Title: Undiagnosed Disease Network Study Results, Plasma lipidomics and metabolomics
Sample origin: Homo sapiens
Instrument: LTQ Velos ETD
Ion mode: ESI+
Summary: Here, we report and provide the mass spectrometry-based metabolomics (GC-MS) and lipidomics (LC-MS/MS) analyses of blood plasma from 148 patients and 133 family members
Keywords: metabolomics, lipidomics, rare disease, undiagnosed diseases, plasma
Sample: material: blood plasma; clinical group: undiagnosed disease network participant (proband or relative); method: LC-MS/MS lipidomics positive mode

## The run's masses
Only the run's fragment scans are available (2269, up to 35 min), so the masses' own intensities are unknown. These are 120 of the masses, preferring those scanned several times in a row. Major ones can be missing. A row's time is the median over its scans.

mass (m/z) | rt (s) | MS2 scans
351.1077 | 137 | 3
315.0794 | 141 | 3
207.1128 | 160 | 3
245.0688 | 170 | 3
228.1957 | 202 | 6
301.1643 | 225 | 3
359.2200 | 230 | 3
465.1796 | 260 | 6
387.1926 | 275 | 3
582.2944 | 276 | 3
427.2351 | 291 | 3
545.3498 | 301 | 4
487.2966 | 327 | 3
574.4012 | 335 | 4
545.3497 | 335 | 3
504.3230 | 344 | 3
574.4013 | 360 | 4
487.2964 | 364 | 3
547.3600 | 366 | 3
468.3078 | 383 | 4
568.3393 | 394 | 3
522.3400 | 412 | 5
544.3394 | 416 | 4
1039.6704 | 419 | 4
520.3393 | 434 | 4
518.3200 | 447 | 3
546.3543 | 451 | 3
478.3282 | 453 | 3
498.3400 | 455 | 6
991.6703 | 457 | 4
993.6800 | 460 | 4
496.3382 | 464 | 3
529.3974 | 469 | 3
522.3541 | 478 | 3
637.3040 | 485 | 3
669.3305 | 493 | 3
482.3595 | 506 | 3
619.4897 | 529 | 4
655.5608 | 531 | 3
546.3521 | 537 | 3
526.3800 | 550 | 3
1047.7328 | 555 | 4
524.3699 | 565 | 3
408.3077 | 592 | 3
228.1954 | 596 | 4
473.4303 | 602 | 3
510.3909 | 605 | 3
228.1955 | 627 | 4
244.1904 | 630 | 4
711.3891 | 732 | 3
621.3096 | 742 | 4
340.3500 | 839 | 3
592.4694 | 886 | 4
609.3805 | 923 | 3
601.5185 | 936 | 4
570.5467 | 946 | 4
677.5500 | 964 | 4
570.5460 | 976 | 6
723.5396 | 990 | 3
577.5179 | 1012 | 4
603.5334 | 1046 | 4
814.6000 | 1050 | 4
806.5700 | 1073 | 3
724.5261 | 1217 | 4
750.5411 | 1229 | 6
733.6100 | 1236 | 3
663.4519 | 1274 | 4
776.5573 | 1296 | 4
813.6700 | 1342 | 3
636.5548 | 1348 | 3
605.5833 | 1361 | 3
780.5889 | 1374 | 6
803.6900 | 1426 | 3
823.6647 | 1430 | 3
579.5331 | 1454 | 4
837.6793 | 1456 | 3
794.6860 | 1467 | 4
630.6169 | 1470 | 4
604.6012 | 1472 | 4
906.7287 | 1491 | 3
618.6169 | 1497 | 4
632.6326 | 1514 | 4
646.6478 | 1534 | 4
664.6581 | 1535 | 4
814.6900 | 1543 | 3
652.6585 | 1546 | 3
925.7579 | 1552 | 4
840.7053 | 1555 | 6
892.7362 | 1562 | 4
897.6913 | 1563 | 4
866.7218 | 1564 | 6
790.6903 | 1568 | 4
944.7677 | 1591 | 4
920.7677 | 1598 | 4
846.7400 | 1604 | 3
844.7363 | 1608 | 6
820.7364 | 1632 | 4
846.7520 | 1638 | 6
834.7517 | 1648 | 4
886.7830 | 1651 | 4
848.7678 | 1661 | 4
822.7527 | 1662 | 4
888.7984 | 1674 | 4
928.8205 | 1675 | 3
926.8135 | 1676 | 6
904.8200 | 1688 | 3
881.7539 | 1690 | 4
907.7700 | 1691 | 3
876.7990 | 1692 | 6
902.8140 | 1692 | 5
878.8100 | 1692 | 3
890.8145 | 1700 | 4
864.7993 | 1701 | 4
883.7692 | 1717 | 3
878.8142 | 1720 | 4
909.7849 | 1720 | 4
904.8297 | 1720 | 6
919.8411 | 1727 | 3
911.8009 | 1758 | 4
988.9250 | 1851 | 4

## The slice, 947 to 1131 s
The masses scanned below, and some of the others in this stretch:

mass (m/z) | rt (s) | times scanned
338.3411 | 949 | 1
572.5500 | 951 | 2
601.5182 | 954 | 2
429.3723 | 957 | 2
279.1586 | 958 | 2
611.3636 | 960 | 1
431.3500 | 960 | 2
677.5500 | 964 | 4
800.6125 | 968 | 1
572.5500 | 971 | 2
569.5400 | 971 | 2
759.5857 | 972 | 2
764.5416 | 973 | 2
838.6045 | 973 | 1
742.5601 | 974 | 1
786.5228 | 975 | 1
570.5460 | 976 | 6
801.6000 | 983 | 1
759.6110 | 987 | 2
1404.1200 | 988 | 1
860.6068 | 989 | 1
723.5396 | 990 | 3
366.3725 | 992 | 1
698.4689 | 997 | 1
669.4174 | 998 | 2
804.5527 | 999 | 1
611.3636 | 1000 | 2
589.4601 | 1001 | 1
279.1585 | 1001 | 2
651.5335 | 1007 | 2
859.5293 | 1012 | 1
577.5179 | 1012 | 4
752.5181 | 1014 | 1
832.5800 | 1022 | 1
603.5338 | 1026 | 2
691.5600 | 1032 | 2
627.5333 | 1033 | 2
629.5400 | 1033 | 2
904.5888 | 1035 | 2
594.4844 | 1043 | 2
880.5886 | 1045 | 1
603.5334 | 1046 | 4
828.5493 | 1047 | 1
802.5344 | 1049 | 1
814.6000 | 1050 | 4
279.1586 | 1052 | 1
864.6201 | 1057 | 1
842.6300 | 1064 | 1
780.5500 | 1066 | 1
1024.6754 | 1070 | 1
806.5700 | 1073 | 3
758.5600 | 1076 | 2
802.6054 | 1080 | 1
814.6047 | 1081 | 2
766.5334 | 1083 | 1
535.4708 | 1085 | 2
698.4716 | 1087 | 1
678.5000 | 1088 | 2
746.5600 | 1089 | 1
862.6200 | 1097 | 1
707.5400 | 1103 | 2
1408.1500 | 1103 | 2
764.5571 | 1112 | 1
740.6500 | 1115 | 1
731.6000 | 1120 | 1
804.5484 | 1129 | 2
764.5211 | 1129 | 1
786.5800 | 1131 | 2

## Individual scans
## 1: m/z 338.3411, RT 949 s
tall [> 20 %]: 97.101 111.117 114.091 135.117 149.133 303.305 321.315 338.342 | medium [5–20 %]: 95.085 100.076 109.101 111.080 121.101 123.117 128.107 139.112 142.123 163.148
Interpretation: Likely formula C22H43NO ([M+H]+, ion C22H44NO+). Likely class: Fatty Acyls.
Assigned peaks: 95.085 C7H11+ | 97.101 C7H13+ | 100.076 C5H10NO+ | 109.101 C8H13+ | 111.080 C7H11O+ | 111.117 C8H15+ | 114.091 C6H12NO+ | 121.101 C9H13+ | 123.117 C9H15+ | 128.107 C7H14NO+ | 135.117 C10H15+ | 139.112 C9H15O+ | 142.123 C8H16NO+ | 149.133 C11H17+ | 163.148 C12H19+ | 303.305 C22H39+ | 321.315 C22H41O+ | 338.342 C22H44NO+ precursor

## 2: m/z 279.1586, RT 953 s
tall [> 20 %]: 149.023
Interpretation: Likely formula C16H22O4 ([M+H]+, ion C16H23O4+).
Assigned peaks: 149.023 C8H5O3+

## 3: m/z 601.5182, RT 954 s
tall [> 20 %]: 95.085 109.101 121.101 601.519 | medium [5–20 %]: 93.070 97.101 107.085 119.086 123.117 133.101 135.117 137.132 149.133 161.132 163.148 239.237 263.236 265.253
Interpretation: Likely formula C39H70O5 ([M+H-H2O]+, ion C39H69O4+).
Assigned peaks: 93.070 C7H9+ | 95.085 C7H11+ | 97.101 C7H13+ | 107.085 C8H11+ | 109.101 C8H13+ | 119.086 C9H11+ | 121.101 C9H13+ | 123.117 C9H15+ | 133.101 C10H13+ | 135.117 C10H15+ | 137.132 C10H17+ | 149.133 C11H17+ | 161.132 C12H17+ | 163.148 C12H19+ | 239.237 C16H31O+ | 263.236 C18H31O+ | 265.253 C18H33O+ | 601.519 C39H69O4+ precursor

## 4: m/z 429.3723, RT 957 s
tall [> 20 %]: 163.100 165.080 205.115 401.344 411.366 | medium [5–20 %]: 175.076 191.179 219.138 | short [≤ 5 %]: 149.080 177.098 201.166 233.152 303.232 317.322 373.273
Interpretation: Ion formula C29H49O2+; adduct and structure open. This scan alone may not settle the call. Much of the strong signal is not assigned to this ion.

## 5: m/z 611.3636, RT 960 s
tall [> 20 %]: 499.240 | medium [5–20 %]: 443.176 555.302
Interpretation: Tentative composition C40H52O3P+.
Assigned peaks: 443.176 C28H28O3P+ | 499.240 C32H36O3P+ | 555.302 C36H44O3P+
Structure candidates for C40H51O3P [M+H]+, most likely first: CC(C)(C)c1ccc(OP(Oc2ccc(-c3ccccc3)cc2)Oc2ccc(C(C)(C)C)cc2C(C)(C)C)c(C(C)(C)C)c1 (in silico), p=10% | other, p=90%

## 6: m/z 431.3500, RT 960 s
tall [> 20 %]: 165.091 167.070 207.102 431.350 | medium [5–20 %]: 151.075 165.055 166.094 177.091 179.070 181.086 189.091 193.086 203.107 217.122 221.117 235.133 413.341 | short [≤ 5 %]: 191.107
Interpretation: Ion formula C28H47O3+; adduct and structure open.
Assigned peaks: 151.075 C9H11O2+ | 165.055 C9H9O3+ | 165.091 C10H13O2+ | 167.070 C9H11O3+ | 177.091 C11H13O2+ | 179.070 C10H11O3+ | 181.086 C10H13O3+ | 189.091 C12H13O2+ | 191.107 C12H15O2+ | 193.086 C11H13O3+ | 203.107 C13H15O2+ | 207.102 C12H15O3+ | 217.122 C14H17O2+ | 221.117 C13H17O3+ | 235.133 C14H19O3+ | 413.341 C28H45O2+ | 431.350 C28H47O3+ precursor

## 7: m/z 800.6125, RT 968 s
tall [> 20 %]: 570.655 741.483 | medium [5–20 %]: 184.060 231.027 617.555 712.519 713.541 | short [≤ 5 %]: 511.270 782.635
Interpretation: Tentative composition C45H87NO8P+. This scan alone may not settle the call. Much of the strong signal is not assigned to this ion.

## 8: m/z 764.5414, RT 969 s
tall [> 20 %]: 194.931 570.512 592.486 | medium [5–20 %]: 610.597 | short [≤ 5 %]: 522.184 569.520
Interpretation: Tentative composition C40H79NO10P+. This scan alone may not settle the call.

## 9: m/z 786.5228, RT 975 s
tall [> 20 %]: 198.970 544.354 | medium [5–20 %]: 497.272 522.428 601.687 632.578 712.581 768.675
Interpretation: Tentative composition C40H78NNaO10P+. Another ion of the same compound would help confirm this.

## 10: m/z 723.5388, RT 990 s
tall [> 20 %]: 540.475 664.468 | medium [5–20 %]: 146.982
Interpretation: A weak lead: SM 34:2;O2, C39H77N2O6P, [M+Na]+.
Assigned peaks: 146.982 C2H5NaO4P+ | 664.468 C36H68NNaO6P+

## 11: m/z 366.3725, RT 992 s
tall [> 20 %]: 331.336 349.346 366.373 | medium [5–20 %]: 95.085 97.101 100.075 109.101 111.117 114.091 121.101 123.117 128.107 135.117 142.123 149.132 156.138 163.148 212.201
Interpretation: Likely formula C24H47NO ([M+H]+, ion C24H48NO+).
Assigned peaks: 95.085 C7H11+ | 97.101 C7H13+ | 100.075 C5H10NO+ | 109.101 C8H13+ | 111.117 C8H15+ | 114.091 C6H12NO+ | 121.101 C9H13+ | 123.117 C9H15+ | 128.107 C7H14NO+ | 135.117 C10H15+ | 142.123 C8H16NO+ | 149.132 C11H17+ | 156.138 C9H18NO+ | 163.148 C12H19+ | 212.201 C13H26NO+ | 331.336 C24H43+ | 349.346 C24H45O+ | 366.373 C24H48NO+ precursor

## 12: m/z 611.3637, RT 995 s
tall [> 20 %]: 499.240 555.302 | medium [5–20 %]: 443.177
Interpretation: Tentative composition C40H52O3P+.
Assigned peaks: 443.177 C28H28O3P+ | 499.240 C32H36O3P+ | 555.302 C36H44O3P+
Structure candidates for C40H51O3P [M+H]+, most likely first: CC(C)(C)c1ccc(OP(Oc2ccc(-c3ccccc3)cc2)Oc2ccc(C(C)(C)C)cc2C(C)(C)C)c(C(C)(C)C)c1 (in silico), p=10% | other, p=90%

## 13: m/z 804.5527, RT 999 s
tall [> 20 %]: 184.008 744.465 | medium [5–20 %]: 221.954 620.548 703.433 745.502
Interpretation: Ion formula C46H79NO8P+; adduct and structure open. This scan alone may not settle the call.

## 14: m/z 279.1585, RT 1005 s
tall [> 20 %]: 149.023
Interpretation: Likely formula C16H22O4 ([M+H]+, ion C16H23O4+).
Assigned peaks: 149.023 C8H5O3+
Structure candidates for C16H22O4 [M+H]+, most likely first: Diisobutyl phthalate, CC(C)COC(=O)c1ccccc1C(=O)OCC(C)C, p=29% | Dibutyl phthalate, CCCCOC(=O)c1ccccc1C(=O)OCCCC, p=8% | Octyl hydrogen phthalate, CCCCCCCCOC(=O)c1ccccc1C(=O)O, p=6% | other, p=57%

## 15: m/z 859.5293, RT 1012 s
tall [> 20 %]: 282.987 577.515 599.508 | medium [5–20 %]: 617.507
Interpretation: Tentative composition C43H81NaO13P+. This scan alone may not settle the call.

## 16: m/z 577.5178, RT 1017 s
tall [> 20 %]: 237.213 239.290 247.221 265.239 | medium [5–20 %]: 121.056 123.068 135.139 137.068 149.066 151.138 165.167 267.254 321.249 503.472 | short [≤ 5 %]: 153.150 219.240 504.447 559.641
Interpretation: Ion formula C37H69O4+; adduct and structure open. This scan alone may not settle the call. Much of the strong signal is not assigned to this ion.

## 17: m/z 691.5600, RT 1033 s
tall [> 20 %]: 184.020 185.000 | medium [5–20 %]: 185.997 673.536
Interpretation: Likely inorganic or metal-containing ion. This scan alone may not settle the call.

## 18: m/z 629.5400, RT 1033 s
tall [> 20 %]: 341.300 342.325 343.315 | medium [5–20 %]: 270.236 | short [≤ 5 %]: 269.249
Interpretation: Tentative composition C41H71O4+. What was isolated is the M+2 isotope of that ion.

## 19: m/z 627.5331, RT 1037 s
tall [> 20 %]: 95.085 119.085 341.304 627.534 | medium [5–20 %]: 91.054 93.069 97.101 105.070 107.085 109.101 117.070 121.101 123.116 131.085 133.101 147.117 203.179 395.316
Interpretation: Tentative composition C41H71O4+.
Assigned peaks: 91.054 C7H7+ | 93.069 C7H9+ | 95.085 C7H11+ | 97.101 C7H13+ | 105.070 C8H9+ | 107.085 C8H11+ | 109.101 C8H13+ | 117.070 C9H9+ | 119.085 C9H11+ | 121.101 C9H13+ | 123.116 C9H15+ | 131.085 C10H11+ | 133.101 C10H13+ | 147.117 C11H15+ | 203.179 C15H23+ | 341.304 C21H41O3+ | 395.316 C24H43O4+ | 627.534 C41H71O4+ precursor

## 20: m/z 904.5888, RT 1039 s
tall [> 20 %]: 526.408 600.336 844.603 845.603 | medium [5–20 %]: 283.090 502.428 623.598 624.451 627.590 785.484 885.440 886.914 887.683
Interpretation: Tentative composition C47H87NO13P+.
Assigned peaks: 526.408 C30H56NO6+ | 623.598 C40H79O4+ | 627.590 C39H79O5+ | 785.484 C41H72NO11P+•

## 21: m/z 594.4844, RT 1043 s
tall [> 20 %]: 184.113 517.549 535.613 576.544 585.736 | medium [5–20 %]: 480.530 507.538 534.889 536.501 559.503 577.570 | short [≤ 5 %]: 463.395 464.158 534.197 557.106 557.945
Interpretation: Ion formula C32H69NO6P+; adduct and structure open. This scan alone may not settle the call. Much of the strong signal is not assigned to this ion.

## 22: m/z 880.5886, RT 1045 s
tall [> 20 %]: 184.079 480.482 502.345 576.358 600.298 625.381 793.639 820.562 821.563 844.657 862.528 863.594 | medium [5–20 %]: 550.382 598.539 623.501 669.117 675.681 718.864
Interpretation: Tentative composition C45H87NO13P+. This scan alone may not settle the call. Much of the strong signal is not assigned to this ion.

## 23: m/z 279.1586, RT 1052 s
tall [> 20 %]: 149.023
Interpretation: Likely formula C16H22O4 ([M+H]+, ion C16H23O4+). Likely class: Benzene and substituted derivatives.
Assigned peaks: 149.023 C8H5O3+
Structure candidates for C16H22O4 [M+H]+, most likely first: Dibutyl phthalate, CCCCOC(=O)c1ccccc1C(=O)OCCCC, p=27% | Diisobutyl phthalate, CC(C)COC(=O)c1ccccc1C(=O)OCC(C)C, p=7% | Octyl hydrogen phthalate, CCCCCCCCOC(=O)c1ccccc1C(=O)O, p=6% | other, p=60%

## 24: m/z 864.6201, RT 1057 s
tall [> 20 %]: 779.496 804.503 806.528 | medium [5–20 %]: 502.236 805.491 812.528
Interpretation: Tentative composition C46H90NO11S+. This scan alone may not settle the call. Much of the strong signal is not assigned to this ion.

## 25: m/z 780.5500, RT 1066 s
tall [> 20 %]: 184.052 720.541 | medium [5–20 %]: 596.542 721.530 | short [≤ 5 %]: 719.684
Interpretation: Likely the lipid PC 36:5 (C44H78NO8P, [M+H]+). This scan alone may not settle the call.
Assigned peaks: 596.542 C40H70NO2+

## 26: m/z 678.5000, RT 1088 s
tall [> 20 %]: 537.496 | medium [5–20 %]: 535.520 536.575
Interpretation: Likely inorganic or metal-containing ion. This scan alone may not settle the call.

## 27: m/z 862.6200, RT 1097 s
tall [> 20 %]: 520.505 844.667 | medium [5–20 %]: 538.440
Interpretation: Tentative composition C46H88NO13+. This scan alone may not settle the call. Much of the strong signal is not assigned to this ion.

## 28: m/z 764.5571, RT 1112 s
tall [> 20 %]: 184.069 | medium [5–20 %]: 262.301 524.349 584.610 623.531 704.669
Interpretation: Tentative composition C44H79NO7P+.

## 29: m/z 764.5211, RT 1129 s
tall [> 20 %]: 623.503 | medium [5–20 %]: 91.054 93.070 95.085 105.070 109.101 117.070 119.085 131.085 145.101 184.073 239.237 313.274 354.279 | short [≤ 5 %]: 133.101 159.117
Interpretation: Ion formula C43H75NO8P+; adduct and structure open. Likely class: Glycerophospholipids.
Assigned peaks: 91.054 C7H7+ | 93.070 C7H9+ | 95.085 C7H11+ | 105.070 C8H9+ | 109.101 C8H13+ | 117.070 C9H9+ | 119.085 C9H11+ | 131.085 C10H11+ | 133.101 C10H13+ | 145.101 C11H13+ | 159.117 C12H15+ | 184.073 C5H15NO4P+ | 239.237 C16H31O+ | 313.274 C19H37O3+ | 354.279 C24H36NO+ | 623.503 C41H67O4+

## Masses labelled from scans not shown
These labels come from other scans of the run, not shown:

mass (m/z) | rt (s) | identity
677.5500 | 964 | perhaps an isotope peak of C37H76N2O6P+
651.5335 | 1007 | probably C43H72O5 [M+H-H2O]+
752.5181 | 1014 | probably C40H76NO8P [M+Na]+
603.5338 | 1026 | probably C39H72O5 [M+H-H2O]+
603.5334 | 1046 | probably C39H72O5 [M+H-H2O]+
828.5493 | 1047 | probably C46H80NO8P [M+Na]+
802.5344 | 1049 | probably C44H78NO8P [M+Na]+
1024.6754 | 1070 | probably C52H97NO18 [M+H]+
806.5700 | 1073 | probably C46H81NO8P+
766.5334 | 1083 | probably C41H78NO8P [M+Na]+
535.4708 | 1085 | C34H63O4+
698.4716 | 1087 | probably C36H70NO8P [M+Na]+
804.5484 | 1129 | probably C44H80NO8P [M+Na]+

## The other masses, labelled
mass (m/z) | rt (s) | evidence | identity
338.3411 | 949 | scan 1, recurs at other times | probably C22H43NO [M+H]+ (perhaps background, or a peak's tail)
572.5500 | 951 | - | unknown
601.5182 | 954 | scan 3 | probably C39H70O5 [M+H-H2O]+
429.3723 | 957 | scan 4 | probably C29H49O2+ (the spectrum may be mixed)
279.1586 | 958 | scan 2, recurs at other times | probably C16H22O4 [M+H]+ (perhaps background, or a peak's tail)
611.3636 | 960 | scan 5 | tentatively C40H52O3P+
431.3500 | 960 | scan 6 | C28H47O3+
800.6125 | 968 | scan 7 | tentatively C45H87NO8P+ (the spectrum may be mixed)
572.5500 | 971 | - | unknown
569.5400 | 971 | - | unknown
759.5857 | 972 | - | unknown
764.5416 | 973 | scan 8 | tentatively C40H79NO10P+
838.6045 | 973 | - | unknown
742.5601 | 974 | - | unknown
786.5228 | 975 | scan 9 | tentatively C40H78NNaO10P+
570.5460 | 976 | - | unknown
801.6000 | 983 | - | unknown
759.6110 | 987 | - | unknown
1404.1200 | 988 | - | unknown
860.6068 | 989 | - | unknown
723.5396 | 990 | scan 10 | tentatively SM 34:2;O2, C39H77N2O6P [M+Na]+
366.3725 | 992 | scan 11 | probably C24H47NO [M+H]+
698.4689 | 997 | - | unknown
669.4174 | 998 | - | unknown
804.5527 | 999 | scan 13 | probably C46H79NO8P+
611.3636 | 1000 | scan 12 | tentatively C40H52O3P+
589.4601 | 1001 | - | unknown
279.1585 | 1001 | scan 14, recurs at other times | probably C16H22O4 [M+H]+ (perhaps background, or a peak's tail)
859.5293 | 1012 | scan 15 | tentatively C43H81NaO13P+
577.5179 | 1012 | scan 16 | probably C37H69O4+ (the spectrum may be mixed)
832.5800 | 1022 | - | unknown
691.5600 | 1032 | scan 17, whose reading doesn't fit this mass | unknown
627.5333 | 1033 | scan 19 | tentatively C41H71O4+
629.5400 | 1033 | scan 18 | perhaps an isotope peak of C41H71O4+
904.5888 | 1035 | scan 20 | tentatively C47H87NO13P+
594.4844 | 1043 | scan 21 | probably C32H69NO6P+ (the spectrum may be mixed)
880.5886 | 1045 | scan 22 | tentatively C45H87NO13P+ (the spectrum may be mixed)
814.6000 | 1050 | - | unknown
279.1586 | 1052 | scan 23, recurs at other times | probably C16H22O4 [M+H]+ (perhaps background, or a peak's tail)
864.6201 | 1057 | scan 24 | tentatively C46H90NO11S+ (the spectrum may be mixed)
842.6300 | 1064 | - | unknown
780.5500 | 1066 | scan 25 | likely PC 36:5, C44H78NO8P [M+H]+
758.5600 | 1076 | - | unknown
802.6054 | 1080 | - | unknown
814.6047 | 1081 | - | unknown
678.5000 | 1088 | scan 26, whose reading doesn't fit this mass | unknown
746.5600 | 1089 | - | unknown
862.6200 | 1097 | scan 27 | tentatively C46H88NO13+ (the spectrum may be mixed)
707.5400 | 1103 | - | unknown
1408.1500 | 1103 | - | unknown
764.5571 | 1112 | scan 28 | tentatively C44H79NO7P+
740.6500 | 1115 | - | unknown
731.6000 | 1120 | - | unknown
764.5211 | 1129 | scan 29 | C43H75NO8P+
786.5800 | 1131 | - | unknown